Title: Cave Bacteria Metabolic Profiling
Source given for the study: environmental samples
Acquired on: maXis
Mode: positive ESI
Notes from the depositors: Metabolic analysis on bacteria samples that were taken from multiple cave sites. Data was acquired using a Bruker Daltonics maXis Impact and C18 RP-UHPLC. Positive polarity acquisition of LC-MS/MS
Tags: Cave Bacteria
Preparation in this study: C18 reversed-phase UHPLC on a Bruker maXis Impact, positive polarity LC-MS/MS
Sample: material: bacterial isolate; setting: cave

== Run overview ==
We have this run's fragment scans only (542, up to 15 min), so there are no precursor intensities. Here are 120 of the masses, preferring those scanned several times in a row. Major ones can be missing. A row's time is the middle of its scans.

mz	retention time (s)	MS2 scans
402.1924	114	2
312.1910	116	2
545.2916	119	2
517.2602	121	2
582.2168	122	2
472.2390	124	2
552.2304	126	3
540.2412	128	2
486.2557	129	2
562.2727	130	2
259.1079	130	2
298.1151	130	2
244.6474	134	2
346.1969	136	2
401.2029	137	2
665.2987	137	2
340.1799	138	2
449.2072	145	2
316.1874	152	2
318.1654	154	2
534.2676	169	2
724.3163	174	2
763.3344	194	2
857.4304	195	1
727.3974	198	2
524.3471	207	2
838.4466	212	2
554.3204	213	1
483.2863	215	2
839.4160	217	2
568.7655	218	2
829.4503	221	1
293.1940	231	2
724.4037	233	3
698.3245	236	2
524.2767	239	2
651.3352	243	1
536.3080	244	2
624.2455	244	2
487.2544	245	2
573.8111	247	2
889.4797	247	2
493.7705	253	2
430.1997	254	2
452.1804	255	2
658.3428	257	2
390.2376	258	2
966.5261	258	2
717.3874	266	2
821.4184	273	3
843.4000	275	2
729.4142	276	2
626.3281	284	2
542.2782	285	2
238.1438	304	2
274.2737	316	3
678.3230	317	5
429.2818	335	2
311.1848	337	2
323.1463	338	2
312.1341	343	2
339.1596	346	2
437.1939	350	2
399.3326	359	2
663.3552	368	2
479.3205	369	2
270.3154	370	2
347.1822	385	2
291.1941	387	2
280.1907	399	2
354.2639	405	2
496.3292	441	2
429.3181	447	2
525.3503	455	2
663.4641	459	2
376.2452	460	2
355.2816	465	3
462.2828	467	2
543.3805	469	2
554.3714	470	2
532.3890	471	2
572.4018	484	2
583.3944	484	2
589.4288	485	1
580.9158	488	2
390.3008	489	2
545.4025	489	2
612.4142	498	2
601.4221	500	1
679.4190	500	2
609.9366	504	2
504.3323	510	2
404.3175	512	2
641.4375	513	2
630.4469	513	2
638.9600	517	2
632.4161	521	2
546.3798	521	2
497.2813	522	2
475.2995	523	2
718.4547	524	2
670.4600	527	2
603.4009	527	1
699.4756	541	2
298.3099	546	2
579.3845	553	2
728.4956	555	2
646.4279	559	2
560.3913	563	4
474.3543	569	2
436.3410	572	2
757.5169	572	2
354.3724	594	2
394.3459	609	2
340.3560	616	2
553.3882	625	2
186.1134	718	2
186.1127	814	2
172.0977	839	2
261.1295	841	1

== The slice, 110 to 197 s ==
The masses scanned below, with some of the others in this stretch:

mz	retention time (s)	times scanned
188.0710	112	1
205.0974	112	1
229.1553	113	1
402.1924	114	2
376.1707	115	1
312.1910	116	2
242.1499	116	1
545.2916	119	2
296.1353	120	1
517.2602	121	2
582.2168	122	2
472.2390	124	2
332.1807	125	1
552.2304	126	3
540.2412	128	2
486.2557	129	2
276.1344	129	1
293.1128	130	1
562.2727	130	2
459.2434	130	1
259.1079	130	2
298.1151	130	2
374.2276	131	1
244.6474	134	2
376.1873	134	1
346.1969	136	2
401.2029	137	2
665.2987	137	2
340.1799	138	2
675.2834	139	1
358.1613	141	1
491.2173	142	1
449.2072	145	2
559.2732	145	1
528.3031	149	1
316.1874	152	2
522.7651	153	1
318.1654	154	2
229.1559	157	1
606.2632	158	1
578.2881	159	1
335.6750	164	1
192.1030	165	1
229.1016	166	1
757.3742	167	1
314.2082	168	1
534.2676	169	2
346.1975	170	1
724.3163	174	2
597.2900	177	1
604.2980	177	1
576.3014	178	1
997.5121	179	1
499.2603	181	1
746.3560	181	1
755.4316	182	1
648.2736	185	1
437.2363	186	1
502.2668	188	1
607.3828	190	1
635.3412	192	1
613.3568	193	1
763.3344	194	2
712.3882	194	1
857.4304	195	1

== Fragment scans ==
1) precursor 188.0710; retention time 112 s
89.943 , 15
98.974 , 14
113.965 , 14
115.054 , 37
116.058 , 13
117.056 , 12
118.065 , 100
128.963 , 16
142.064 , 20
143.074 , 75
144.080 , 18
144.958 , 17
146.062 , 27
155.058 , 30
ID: Ion formula C11H10NO2+; adduct and structure open.
Assigned peaks:
115.054: C9H7+ loss of C2H3NO2
118.065: C8H8N+ loss of C3H2O2
142.064: C10H8N+ loss of CH2O2

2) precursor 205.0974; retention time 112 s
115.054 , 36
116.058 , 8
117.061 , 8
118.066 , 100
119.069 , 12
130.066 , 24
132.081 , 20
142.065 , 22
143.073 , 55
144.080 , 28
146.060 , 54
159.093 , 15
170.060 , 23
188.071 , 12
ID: Level 2: Tryptophan | C11H12N2O2 | [M+H]+ | NC(Cc1c[nH]c2ccccc12)C(=O)O Stereochemistry is not determined. Belongs to Indoles and derivatives.
Assigned peaks:
115.054: C9H7+ loss of C2H6N2O2
118.066: C8H8N+ loss of C3H5NO2
130.066: C9H8N+ indolylmethyl (quinolinium)
132.081: C9H10N+ loss of C2H3NO2
142.065: C10H8N+ loss of CH5NO2
144.080: C10H10N+ loss of CH3NO2
146.060: C9H8NO+ loss of C2H5NO
159.093: C10H11N2+ tryptophan immonium
170.060: C11H8NO+ loss of H2O + NH3
188.071: C11H10NO2+ loss of NH3

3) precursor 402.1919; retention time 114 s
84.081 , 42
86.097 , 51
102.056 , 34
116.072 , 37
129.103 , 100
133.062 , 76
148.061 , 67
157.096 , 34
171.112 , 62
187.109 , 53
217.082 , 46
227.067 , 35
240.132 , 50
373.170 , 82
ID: Low-mass fragments fit 116.072 C5H10NO2+, 102.056 C4H8NO2+, 86.097 C5H12N+, 84.081 C5H10N+. Often a marker: 86.097 (leucine or isoleucine immonium), 84.081 (lysine or pipecolate immonium); isomers are possible. No formula scored well. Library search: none.

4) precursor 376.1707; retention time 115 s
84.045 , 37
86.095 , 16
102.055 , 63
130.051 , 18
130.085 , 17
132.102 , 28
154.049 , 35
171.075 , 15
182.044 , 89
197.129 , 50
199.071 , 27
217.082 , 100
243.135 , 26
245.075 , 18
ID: Likely formula C15H25N3O8 ([M+H]+, ion C15H26N3O8+). Class: Polypeptides.
Assigned peaks:
84.045: C4H6NO+
102.055: C4H8NO2+
130.051: C5H8NO3+
130.085: C6H12NO2+
132.102: C6H14NO2+
154.049: C7H8NO3+
171.075: C7H11N2O3+
182.044: C8H8NO4+
197.129: C10H17N2O2+
199.071: C8H11N2O4+
217.082: C8H13N2O5+
243.135: C11H19N2O4+
245.075: C9H13N2O6+

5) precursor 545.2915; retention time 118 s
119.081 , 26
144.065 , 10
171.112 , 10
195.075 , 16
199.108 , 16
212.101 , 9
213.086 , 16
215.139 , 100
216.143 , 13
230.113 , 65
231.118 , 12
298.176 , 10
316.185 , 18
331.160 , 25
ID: Likely formula C23H40N6O9 ([M+H]+, ion C23H41N6O9+). Class: Carboxylic acids and derivatives.
Assigned peaks:
119.081: C4H11N2O2+
144.065: C6H10NO3+
171.112: C8H15N2O2+
199.108: C9H15N2O3+
215.139: C10H19N2O3+
230.113: C9H16N3O4+
Possible structures for C23H40N6O9 [M+H]+ (probability):
0.22 CC(C)C(NC(=O)C1CCCN1C(=O)C(NC(=O)C(CCC(N)=O)NC(=O)C(N)C(C)O)C(C)O)C(=O)O (in silico)
0.78 other

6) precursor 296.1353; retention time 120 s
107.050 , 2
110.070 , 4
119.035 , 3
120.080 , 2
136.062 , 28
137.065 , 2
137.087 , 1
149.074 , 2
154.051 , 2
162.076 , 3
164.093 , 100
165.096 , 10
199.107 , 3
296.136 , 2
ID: Likely formula C12H17N5O4 ([M+H]+, ion C12H18N5O4+). Class: Purine nucleosides.
Assigned peaks:
110.070: C5H8N3+
164.093: C7H10N5+
296.136: precursor
Possible structures for C12H17N5O4 [M+H]+ (probability):
0.37 n6-ethyladenosine, CCNc1ncnc2c1ncn2C1OC(CO)C(O)C1O
0.63 other

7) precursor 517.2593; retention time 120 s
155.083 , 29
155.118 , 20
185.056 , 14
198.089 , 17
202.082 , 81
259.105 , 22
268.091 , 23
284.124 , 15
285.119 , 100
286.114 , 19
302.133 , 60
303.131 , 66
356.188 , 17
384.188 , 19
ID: Likely formula C21H36N6O9 ([M+H]+, ion C21H37N6O9+).
Assigned peaks:
155.083: C7H11N2O2+
155.118: C8H15N2O+
198.089: C8H12N3O3+
202.082: C7H12N3O4+
284.124: C12H18N3O5+
303.131: C11H19N4O6+
356.188: C14H30NO9+
384.188: C16H26N5O6+
Possible structures for C21H36N6O9 [M+H]+ (probability):
0.07 CC(C)C(NC(=O)C(NC(=O)C(CO)NC(=O)C(N)CC(N)=O)C(C)O)C(=O)N1CCCC1C(=O)O (in silico)
0.03 CC(C)C(N)C(=O)NCC(=O)NC(CO)C(=O)NCC(=O)NC(C(=O)N1CCCC1C(=O)O)C(C)O
0.90 other

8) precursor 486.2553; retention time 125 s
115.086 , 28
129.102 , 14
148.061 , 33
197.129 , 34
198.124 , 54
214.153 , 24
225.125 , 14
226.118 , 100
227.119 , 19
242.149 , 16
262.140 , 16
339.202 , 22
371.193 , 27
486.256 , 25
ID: Likely formula C21H35N5O8 ([M+H]+, ion C21H36N5O8+). Class: Polypeptides.
Assigned peaks:
115.086: C5H11N2O+
129.102: C6H13N2O+
197.129: C10H17N2O2+
198.124: C9H16N3O2+
214.153: C10H20N3O2+
225.125: C11H17N2O3+
226.118: C10H16N3O3+
262.140: C10H20N3O5+
371.193: C16H27N4O6+
486.256: precursor

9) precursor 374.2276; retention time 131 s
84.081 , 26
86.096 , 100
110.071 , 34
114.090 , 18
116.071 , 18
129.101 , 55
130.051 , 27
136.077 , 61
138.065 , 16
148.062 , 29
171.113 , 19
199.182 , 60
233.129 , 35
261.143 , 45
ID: Low-mass fragments fit 116.071 C5H10NO2+, 86.096 C5H12N+, 84.081 C5H10N+. Often a marker: 86.096 (leucine or isoleucine immonium), 84.081 (lysine or pipecolate immonium); isomers are possible. Candidate ion formulas, none certain: C17H32N3O6+ 0.14. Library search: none.

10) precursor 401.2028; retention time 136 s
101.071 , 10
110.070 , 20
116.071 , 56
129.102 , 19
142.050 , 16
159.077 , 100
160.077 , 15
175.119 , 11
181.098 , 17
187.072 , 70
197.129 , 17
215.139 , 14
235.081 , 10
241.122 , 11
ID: Likely formula C17H28N4O7 ([M+H]+, ion C17H29N4O7+).
Assigned peaks:
101.071: C4H9N2O+
110.070: C5H8N3+
116.071: C5H10NO2+
129.102: C6H13N2O+
142.050: C6H8NO3+
159.077: C6H11N2O3+
160.077: C10H10NO+
175.119: C6H15N4O2+
181.098: C9H13N2O2+
187.072: C7H11N2O4+
197.129: C10H17N2O2+
215.139: C10H19N2O3+
235.081: C9H15O7+

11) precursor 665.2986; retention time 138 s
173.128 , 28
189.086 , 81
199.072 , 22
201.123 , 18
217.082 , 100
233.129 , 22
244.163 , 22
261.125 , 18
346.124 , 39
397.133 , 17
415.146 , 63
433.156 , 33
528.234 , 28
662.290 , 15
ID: Likely formula C26H44N6O14 ([M+H]+, ion C26H45N6O14+). Class: Polypeptides.
Assigned peaks:
173.128: C8H17N2O2+
201.123: C9H17N2O3+
233.129: C13H17N2O2+
244.163: C11H22N3O3+

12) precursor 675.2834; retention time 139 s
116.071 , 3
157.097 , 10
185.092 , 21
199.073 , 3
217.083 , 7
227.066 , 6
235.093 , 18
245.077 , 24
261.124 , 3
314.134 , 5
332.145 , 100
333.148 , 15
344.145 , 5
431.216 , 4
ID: Likely formula C27H42N6O14 ([M+H]+, ion C27H43N6O14+). Class: Polypeptides.
Assigned peaks:
157.097: C7H13N2O2+
185.092: C8H13N2O3+

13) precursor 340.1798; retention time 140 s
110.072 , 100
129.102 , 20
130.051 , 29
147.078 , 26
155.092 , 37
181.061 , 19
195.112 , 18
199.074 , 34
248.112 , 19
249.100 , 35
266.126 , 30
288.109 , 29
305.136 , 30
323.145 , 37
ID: No formula scored well. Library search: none.

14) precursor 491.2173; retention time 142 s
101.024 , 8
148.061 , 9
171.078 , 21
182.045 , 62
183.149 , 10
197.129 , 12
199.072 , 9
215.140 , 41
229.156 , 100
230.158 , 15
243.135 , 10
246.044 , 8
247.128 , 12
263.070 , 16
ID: Likely formula C20H34N4O8S ([M+H]+, ion C20H35N4O8S+). Class: Polypeptides.
Assigned peaks:
101.024: C4H5O3+
148.061: C5H10NO4+
171.078: C7H11N2O3+
182.045: C8H8NO4+
183.149: C10H19N2O+
197.129: C10H17N2O2+
199.072: C8H11N2O4+
215.140: C10H19N2O3+
229.156: C11H21N2O3+
243.135: C11H19N2O4+
246.044: C9H12NO5S+

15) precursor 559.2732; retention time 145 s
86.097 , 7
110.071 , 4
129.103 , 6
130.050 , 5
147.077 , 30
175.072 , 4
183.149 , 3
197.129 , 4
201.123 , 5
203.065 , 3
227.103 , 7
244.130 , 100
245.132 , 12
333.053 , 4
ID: Likely formula C23H38N6O10 ([M+H]+, ion C23H39N6O10+). Class: Polypeptides.
Assigned peaks:
86.097: C5H12N+
129.103: C6H13N2O+
130.050: C5H8NO3+
147.077: C5H11N2O3+
201.123: C9H17N2O3+
244.130: C10H18N3O4+

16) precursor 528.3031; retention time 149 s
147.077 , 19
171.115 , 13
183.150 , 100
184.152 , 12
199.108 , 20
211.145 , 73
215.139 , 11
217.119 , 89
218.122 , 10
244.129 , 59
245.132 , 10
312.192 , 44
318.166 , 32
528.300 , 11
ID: Likely formula C24H41N5O8 ([M+H]+, ion C24H42N5O8+). Class: Polypeptides.
Assigned peaks:
147.077: C5H11N2O3+
171.115: C8H15N2O2+
183.150: C10H19N2O+
199.108: C9H15N2O3+
211.145: C11H19N2O2+
215.139: C10H19N2O3+
217.119: C9H17N2O4+
244.129: C10H18N3O4+
312.192: C15H26N3O4+
318.166: C13H24N3O6+
528.300: precursor
Possible structures for C24H41N5O8 [M+H]+ (probability):
0.13 CC(C)CC(NC(=O)C1CCCN1)C(=O)NC(C(=O)N1CCCC1C(=O)NC(C(=O)O)C(C)O)C(C)O (in silico)
0.05 CCC(C)C(NC(=O)C1CCCN1)C(=O)NC(C(=O)N1CCCC1C(=O)NC(C(=O)O)C(C)O)C(C)O (in silico)
0.82 other

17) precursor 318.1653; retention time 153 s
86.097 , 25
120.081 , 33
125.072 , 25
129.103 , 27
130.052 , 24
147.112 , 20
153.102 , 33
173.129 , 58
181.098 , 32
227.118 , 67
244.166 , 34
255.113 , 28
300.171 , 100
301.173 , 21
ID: Likely formula C13H23N3O6 ([M+H]+, ion C13H24N3O6+). This scan alone may not settle the call.
Assigned peaks:
86.097: C5H12N+
120.081: C8H10N+
125.072: C6H9N2O+
129.103: C6H13N2O+
147.112: C6H15N2O2+
153.102: C8H13N2O+
173.129: C8H17N2O2+
181.098: C9H13N2O2+
244.166: C11H22N3O3+ loss of C2H2O3

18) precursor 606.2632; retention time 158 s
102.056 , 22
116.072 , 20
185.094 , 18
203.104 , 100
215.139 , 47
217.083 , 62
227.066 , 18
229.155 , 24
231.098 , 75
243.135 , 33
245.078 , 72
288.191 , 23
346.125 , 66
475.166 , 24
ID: Likely formula C24H39N5O13 ([M+H]+, ion C24H40N5O13+).
Assigned peaks:
102.056: C4H8NO2+
116.072: C5H10NO2+
185.094: C8H13N2O3+
203.104: C8H15N2O4+
215.139: C10H19N2O3+
217.083: C8H13N2O5+
227.066: C9H11N2O5+
229.155: C11H21N2O3+
231.098: C9H15N2O5+
243.135: C11H19N2O4+
288.191: C13H26N3O4+
Possible structures for C24H39N5O13 [M+H]+ (probability):
0.06 CCC(C)C(NC(=O)C(CCC(=O)O)NC(=O)C(CC(=O)O)NC(=O)C(CCC(=O)O)NC(=O)C(N)C(C)O)C(=O)O (in silico)
0.04 CC(C)CC(NC(=O)C(CCC(=O)O)NC(=O)C(CC(=O)O)NC(=O)C(CCC(=O)O)NC(=O)C(N)C(C)O)C(=O)O (in silico)
0.90 other

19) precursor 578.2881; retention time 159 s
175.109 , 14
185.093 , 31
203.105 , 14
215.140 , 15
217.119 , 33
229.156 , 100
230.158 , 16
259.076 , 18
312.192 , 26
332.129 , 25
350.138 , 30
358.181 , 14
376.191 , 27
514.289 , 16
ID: Likely formula C24H43N5O9S ([M+H]+, ion C24H44N5O9S+).
Assigned peaks:
175.109: C7H15N2O3+
185.093: C8H13N2O3+
215.140: C10H19N2O3+
217.119: C9H17N2O4+
229.156: C11H21N2O3+
332.129: C13H22N3O5S+

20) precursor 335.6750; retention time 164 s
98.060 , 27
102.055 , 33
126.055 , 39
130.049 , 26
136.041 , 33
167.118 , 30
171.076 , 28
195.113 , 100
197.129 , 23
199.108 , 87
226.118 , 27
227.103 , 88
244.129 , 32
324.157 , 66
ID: Low-mass fragments fit 102.055 C4H8NO2+. No formula scored well. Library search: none.

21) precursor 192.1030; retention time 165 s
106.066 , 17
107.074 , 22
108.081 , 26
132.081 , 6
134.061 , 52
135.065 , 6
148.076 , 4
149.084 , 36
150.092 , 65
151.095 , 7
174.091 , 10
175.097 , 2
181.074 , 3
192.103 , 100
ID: Ion formula C11H14NO2+; adduct and structure open. Class: Pyridines and derivatives.
Assigned peaks:
106.066: C7H8N+ loss of C4H6O2
108.081: C7H10N+ loss of C4H4O2
132.081: C9H10N+ loss of C2H4O2
134.061: C8H8NO+ loss of C3H6O
148.076: C9H10NO+ loss of C2H4O
150.092: C9H12NO+ loss of C2H2O
174.091: C11H12NO+ loss of H2O
192.103: precursor

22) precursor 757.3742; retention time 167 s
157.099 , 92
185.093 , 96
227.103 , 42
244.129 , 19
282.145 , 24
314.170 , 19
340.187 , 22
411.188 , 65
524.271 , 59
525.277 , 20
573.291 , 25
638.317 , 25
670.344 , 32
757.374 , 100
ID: Likely formula C32H52N8O13 ([M+H]+, ion C32H53N8O13+). Class: Polypeptides.
Assigned peaks:
157.099: C7H13N2O2+
185.093: C8H13N2O3+
670.344: C29H48N7O11+ loss of C3H5NO2
757.374: precursor

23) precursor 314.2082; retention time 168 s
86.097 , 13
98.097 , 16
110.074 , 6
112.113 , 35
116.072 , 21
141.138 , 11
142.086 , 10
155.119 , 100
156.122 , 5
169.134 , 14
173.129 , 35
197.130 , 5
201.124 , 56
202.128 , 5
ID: Ion formula C15H28N3O4+; adduct and structure open. Class: Carboxylic acids and derivatives.
Assigned peaks:
86.097: C5H12N+
98.097: C6H12N+
112.113: C7H14N+
116.072: C5H10NO2+
141.138: C8H17N2+
142.086: C7H12NO2+
155.119: C8H15N2O+
169.134: C9H17N2O+
173.129: C8H17N2O2+
197.130: C10H17N2O2+
201.124: C9H17N2O3+

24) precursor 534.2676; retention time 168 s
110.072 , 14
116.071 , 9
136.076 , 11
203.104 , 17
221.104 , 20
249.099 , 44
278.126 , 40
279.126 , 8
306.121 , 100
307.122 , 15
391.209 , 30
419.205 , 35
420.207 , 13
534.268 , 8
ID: Likely formula C24H35N7O7 ([M+H]+, ion C24H36N7O7+). Class: Polypeptides.
Assigned peaks:
110.072: C5H8N3+
116.071: C5H10NO2+
136.076: C8H10NO+
306.121: C13H16N5O4+
534.268: precursor

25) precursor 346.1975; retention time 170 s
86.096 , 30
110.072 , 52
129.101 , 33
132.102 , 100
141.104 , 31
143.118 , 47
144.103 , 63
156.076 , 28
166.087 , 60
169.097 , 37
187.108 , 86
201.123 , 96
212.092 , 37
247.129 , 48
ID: Likely formula C15H27N3O6 ([M+H]+, ion C15H28N3O6+).
Assigned peaks:
86.096: C5H12N+
110.072: C5H8N3+
129.101: C6H13N2O+
132.102: C6H14NO2+
141.104: C7H13N2O+
143.118: C7H15N2O+
144.103: C7H14NO2+
156.076: C6H10N3O2+
166.087: C9H12NO2+
169.097: C8H13N2O2+
187.108: C8H15N2O3+
201.123: C9H17N2O3+
212.092: C10H14NO4+
247.129: C10H19N2O5+ loss of C5H9NO
Possible structures for C15H27N3O6 [M+H]+ (probability):
0.11 Val-Asp-Leu, CC(C)CC(NC(=O)C(CC(=O)O)NC(=O)C(N)C(C)C)C(=O)O
0.89 other

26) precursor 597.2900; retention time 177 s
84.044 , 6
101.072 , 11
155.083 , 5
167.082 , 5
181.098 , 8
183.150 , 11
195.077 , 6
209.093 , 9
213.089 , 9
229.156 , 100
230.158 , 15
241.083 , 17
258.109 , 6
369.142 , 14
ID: Likely formula C26H40N6O10 ([M+H]+, ion C26H41N6O10+).
Assigned peaks:
84.044: C4H6NO+
101.072: C4H9N2O+
155.083: C7H11N2O2+
167.082: C8H11N2O2+
181.098: C9H13N2O2+
183.150: C10H19N2O+
195.077: C9H11N2O3+
209.093: C10H13N2O3+
229.156: C11H21N2O3+
258.109: C10H16N3O5+
369.142: C15H21N4O7+
Possible structures for C26H40N6O10 [M+H]+ (probability):
0.11 CCC(C)C(NC(=O)C1CCCN1C(=O)C(CCC(N)=O)NC(=O)C(CCC(=O)O)NC(=O)C1CCC(=O)N1)C(=O)O (in silico)
0.03 CC(C)CC(NC(=O)C1CCCN1C(=O)C(CCC(N)=O)NC(=O)C(CCC(=O)O)NC(=O)C1CCC(=O)N1)C(=O)O (in silico)
0.86 other

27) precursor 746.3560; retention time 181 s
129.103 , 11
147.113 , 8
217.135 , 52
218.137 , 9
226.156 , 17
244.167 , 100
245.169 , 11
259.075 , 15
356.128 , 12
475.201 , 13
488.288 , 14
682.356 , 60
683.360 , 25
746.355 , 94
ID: Likely formula C35H51N7O9S ([M+H]+, ion C35H52N7O9S+). Class: Polypeptides.
Assigned peaks:
129.103: C6H13N2O+
147.113: C6H15N2O2+
226.156: C11H20N3O2+
244.167: C11H22N3O3+
746.355: precursor
Possible structures for C35H51N7O9S [M+H]+ (probability):
0.20 CS(=O)CCC(NC(=O)C1CCC(=O)N1)C(=O)N1CCCC1C(=O)NC(Cc1ccccc1)C(=O)N1CCCC1C(=O)NC(CCCCN)C(=O)O (in silico)
0.80 other

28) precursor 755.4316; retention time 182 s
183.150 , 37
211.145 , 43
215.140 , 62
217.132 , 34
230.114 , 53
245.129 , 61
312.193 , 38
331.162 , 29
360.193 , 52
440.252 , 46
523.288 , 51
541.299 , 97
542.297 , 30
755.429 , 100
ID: Candidate ion formulas, none certain: C38H63N2O13+ 0.08. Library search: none.

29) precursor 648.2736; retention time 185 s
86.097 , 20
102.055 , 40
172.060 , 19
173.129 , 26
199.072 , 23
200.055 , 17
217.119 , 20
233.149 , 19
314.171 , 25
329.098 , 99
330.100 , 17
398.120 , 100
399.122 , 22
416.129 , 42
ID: Low-mass fragments fit 102.055 C4H8NO2+, 86.097 C5H12N+. Often a marker: 86.097 (leucine or isoleucine immonium); isomers are possible. Candidate ion formulas, none certain: C31H42N3O12+ 0.10. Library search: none.

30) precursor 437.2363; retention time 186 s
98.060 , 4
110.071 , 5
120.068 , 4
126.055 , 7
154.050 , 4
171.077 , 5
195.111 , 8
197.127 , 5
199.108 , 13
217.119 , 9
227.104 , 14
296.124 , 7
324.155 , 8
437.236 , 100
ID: Ion formula probably C21H33N4O6+. This scan alone may not settle the call.
Assigned peaks:
98.060: C5H8NO+
110.071: C5H8N3+
126.055: C6H8NO2+
154.050: C7H8NO3+
171.077: C7H11N2O3+
197.127: C10H17N2O2+
199.108: C9H15N2O3+
217.119: C9H17N2O4+
227.104: C10H15N2O4+
296.124: C13H18N3O5+
324.155: C15H22N3O5+
437.236: precursor

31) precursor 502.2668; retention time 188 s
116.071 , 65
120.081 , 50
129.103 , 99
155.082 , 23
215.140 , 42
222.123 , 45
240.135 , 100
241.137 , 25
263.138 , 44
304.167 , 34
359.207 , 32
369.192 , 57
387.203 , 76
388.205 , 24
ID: Likely formula C25H35N5O6 ([M+H]+, ion C25H36N5O6+).
Assigned peaks:
116.071: C5H10NO2+
120.081: C8H10N+
129.103: C6H13N2O+
155.082: C7H11N2O2+
215.140: C10H19N2O3+
222.123: C11H16N3O2+
240.135: C11H18N3O3+
263.138: C14H19N2O3+
359.207: C19H27N4O3+
369.192: C20H25N4O3+
387.203: C20H27N4O4+

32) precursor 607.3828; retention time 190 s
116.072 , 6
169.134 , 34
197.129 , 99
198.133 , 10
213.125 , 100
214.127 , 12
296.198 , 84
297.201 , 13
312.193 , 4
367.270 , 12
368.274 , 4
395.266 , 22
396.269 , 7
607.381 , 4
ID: [M+H]+ of C30H50N6O7; a weak lead is CC(C)C(NC(=O)C1CCCN1)C(=O)NC(C(=O)NC(C(=O)N1CCCC1C(=O)N1CCCC1C(=O)O)C(C)C)C(C)C or something close to it. Class: Polypeptides.
Assigned peaks:
116.072: C5H10NO2+
169.134: C9H17N2O+
197.129: C10H17N2O2+
213.125: C10H17N2O3+
607.381: precursor

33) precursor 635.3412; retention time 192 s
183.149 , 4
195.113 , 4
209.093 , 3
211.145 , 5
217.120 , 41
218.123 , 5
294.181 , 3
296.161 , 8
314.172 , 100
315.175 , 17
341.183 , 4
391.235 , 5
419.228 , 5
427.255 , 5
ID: Likely formula C30H46N6O9 ([M+H]+, ion C30H47N6O9+). Class: Polypeptides.
Assigned peaks:
183.149: C10H19N2O+
211.145: C11H19N2O2+
296.161: C14H22N3O4+
Possible structures for C30H46N6O9 [M+H]+ (probability):
0.13 CC(C)CC(NC(=O)C1CCCN1C(=O)C1CCC(=O)N1)C(=O)N1CCCC1C(=O)N1CCCC1C(=O)NC(C(=O)O)C(C)O (in silico)
0.03 CCC(C)C(NC(=O)C1CCCN1C(=O)C1CCC(=O)N1)C(=O)N1CCCC1C(=O)N1CCCC1C(=O)NC(C(=O)O)C(C)O (in silico)
0.84 other

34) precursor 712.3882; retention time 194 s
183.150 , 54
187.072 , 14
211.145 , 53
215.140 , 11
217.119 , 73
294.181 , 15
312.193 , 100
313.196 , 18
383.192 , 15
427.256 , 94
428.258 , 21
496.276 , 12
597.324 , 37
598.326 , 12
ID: Ion formula probably C32H54N7O11+.
Assigned peaks:
183.150: C10H19N2O+
211.145: C11H19N2O2+
215.140: C10H19N2O3+
294.181: C15H24N3O3+

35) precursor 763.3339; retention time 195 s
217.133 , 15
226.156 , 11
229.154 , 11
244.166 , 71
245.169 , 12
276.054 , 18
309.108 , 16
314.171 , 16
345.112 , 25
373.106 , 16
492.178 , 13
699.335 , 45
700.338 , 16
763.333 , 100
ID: Ion formula probably C35H51N6O11S+.
Assigned peaks:
217.133: C13H17N2O+
226.156: C11H20N3O2+
229.154: C11H21N2O3+
244.166: C11H22N3O3+
763.333: precursor

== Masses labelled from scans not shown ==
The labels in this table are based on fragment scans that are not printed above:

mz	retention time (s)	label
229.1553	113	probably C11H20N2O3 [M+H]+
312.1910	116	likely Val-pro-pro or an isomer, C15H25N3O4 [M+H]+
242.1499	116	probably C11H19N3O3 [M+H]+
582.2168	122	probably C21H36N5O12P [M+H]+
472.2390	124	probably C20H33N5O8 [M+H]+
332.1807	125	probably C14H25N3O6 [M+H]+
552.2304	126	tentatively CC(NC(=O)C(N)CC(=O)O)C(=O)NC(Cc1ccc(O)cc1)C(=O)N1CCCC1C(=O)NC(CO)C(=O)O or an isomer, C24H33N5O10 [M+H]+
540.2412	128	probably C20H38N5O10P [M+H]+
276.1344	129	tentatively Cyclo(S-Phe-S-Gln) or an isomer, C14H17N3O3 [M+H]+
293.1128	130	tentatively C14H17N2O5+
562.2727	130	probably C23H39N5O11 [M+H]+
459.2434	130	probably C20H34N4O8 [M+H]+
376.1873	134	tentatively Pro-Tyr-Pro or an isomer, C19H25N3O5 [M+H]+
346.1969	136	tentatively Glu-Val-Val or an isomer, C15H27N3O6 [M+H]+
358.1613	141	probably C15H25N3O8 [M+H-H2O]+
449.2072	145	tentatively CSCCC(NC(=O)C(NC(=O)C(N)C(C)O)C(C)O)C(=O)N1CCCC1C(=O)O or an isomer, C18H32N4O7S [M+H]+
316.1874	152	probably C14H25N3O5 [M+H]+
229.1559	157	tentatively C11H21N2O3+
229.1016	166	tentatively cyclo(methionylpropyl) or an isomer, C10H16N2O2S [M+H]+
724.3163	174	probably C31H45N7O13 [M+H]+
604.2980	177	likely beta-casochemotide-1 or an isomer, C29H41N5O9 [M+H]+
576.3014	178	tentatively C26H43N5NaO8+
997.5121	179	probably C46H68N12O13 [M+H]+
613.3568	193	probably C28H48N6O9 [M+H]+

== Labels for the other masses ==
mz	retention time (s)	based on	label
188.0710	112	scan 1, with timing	probably [M+H-NH3]+ of the molecule that gives 205.0974 (putatively Tryptophan)
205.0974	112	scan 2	putatively Tryptophan, C11H12N2O2 [M+H]+
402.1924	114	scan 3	unassigned
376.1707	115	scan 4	probably C15H25N3O8 [M+H]+
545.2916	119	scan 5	probably C23H40N6O9 [M+H]+
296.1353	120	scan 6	probably C12H17N5O4 [M+H]+
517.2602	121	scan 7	probably C21H36N6O9 [M+H]+
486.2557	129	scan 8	probably C21H35N5O8 [M+H]+
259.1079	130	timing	probably [M+H-NH3]+ of the molecule that gives 276.1344 (tentatively Cyclo(S-Phe-S-Gln) or an isomer)
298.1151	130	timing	probably [M+Na]+ of the molecule that gives 276.1344 (tentatively Cyclo(S-Phe-S-Gln) or an isomer)
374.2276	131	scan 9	unassigned
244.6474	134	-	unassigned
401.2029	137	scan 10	probably C17H28N4O7 [M+H]+
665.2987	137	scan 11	probably C26H44N6O14 [M+H]+
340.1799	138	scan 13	unassigned
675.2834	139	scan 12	probably C27H42N6O14 [M+H]+
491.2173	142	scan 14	probably C20H34N4O8S [M+H]+
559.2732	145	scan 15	probably C23H38N6O10 [M+H]+
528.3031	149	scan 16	probably C24H41N5O8 [M+H]+
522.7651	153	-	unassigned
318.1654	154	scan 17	probably C13H23N3O6 [M+H]+
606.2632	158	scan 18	probably C24H39N5O13 [M+H]+
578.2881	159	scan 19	probably C24H43N5O9S [M+H]+
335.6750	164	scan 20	unassigned
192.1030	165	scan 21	C11H14NO2+
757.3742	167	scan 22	probably C32H52N8O13 [M+H]+
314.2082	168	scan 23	C15H28N3O4+
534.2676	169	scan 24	probably C24H35N7O7 [M+H]+
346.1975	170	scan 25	probably C15H27N3O6 [M+H]+
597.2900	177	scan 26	probably C26H40N6O10 [M+H]+
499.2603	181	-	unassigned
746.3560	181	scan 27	probably C35H51N7O9S [M+H]+
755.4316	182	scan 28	unassigned
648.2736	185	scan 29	unassigned
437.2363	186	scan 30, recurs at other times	tentatively C21H33N4O6+ (perhaps background, or a peak's tail)
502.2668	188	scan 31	probably C25H35N5O6 [M+H]+
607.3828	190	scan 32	tentatively CC(C)C(NC(=O)C1CCCN1)C(=O)NC(C(=O)NC(C(=O)N1CCCC1C(=O)N1CCCC1C(=O)O)C(C)C)C(C)C or an isomer, C30H50N6O7 [M+H]+
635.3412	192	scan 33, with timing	probably C30H46N6O9 [M+H]+, though it may just be [M+Na]+ of the molecule that gives 613.3568 (C28H48N6O9)
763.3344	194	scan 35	tentatively C35H51N6O11S+
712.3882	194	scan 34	tentatively C32H54N7O11+
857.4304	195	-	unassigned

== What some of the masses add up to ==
- At 112 s, 2 masses probably come from one molecule, putatively Tryptophan (C11H12N2O2): 205.0974 [M+H]+ and 188.0710 [M+H-NH3]+.
- At 129 s, 3 masses probably come from one molecule, tentatively Cyclo(S-Phe-S-Gln) or an isomer (C14H17N3O3): 276.1344 [M+H]+, 298.1151 [M+Na]+ and 259.1079 [M+H-NH3]+.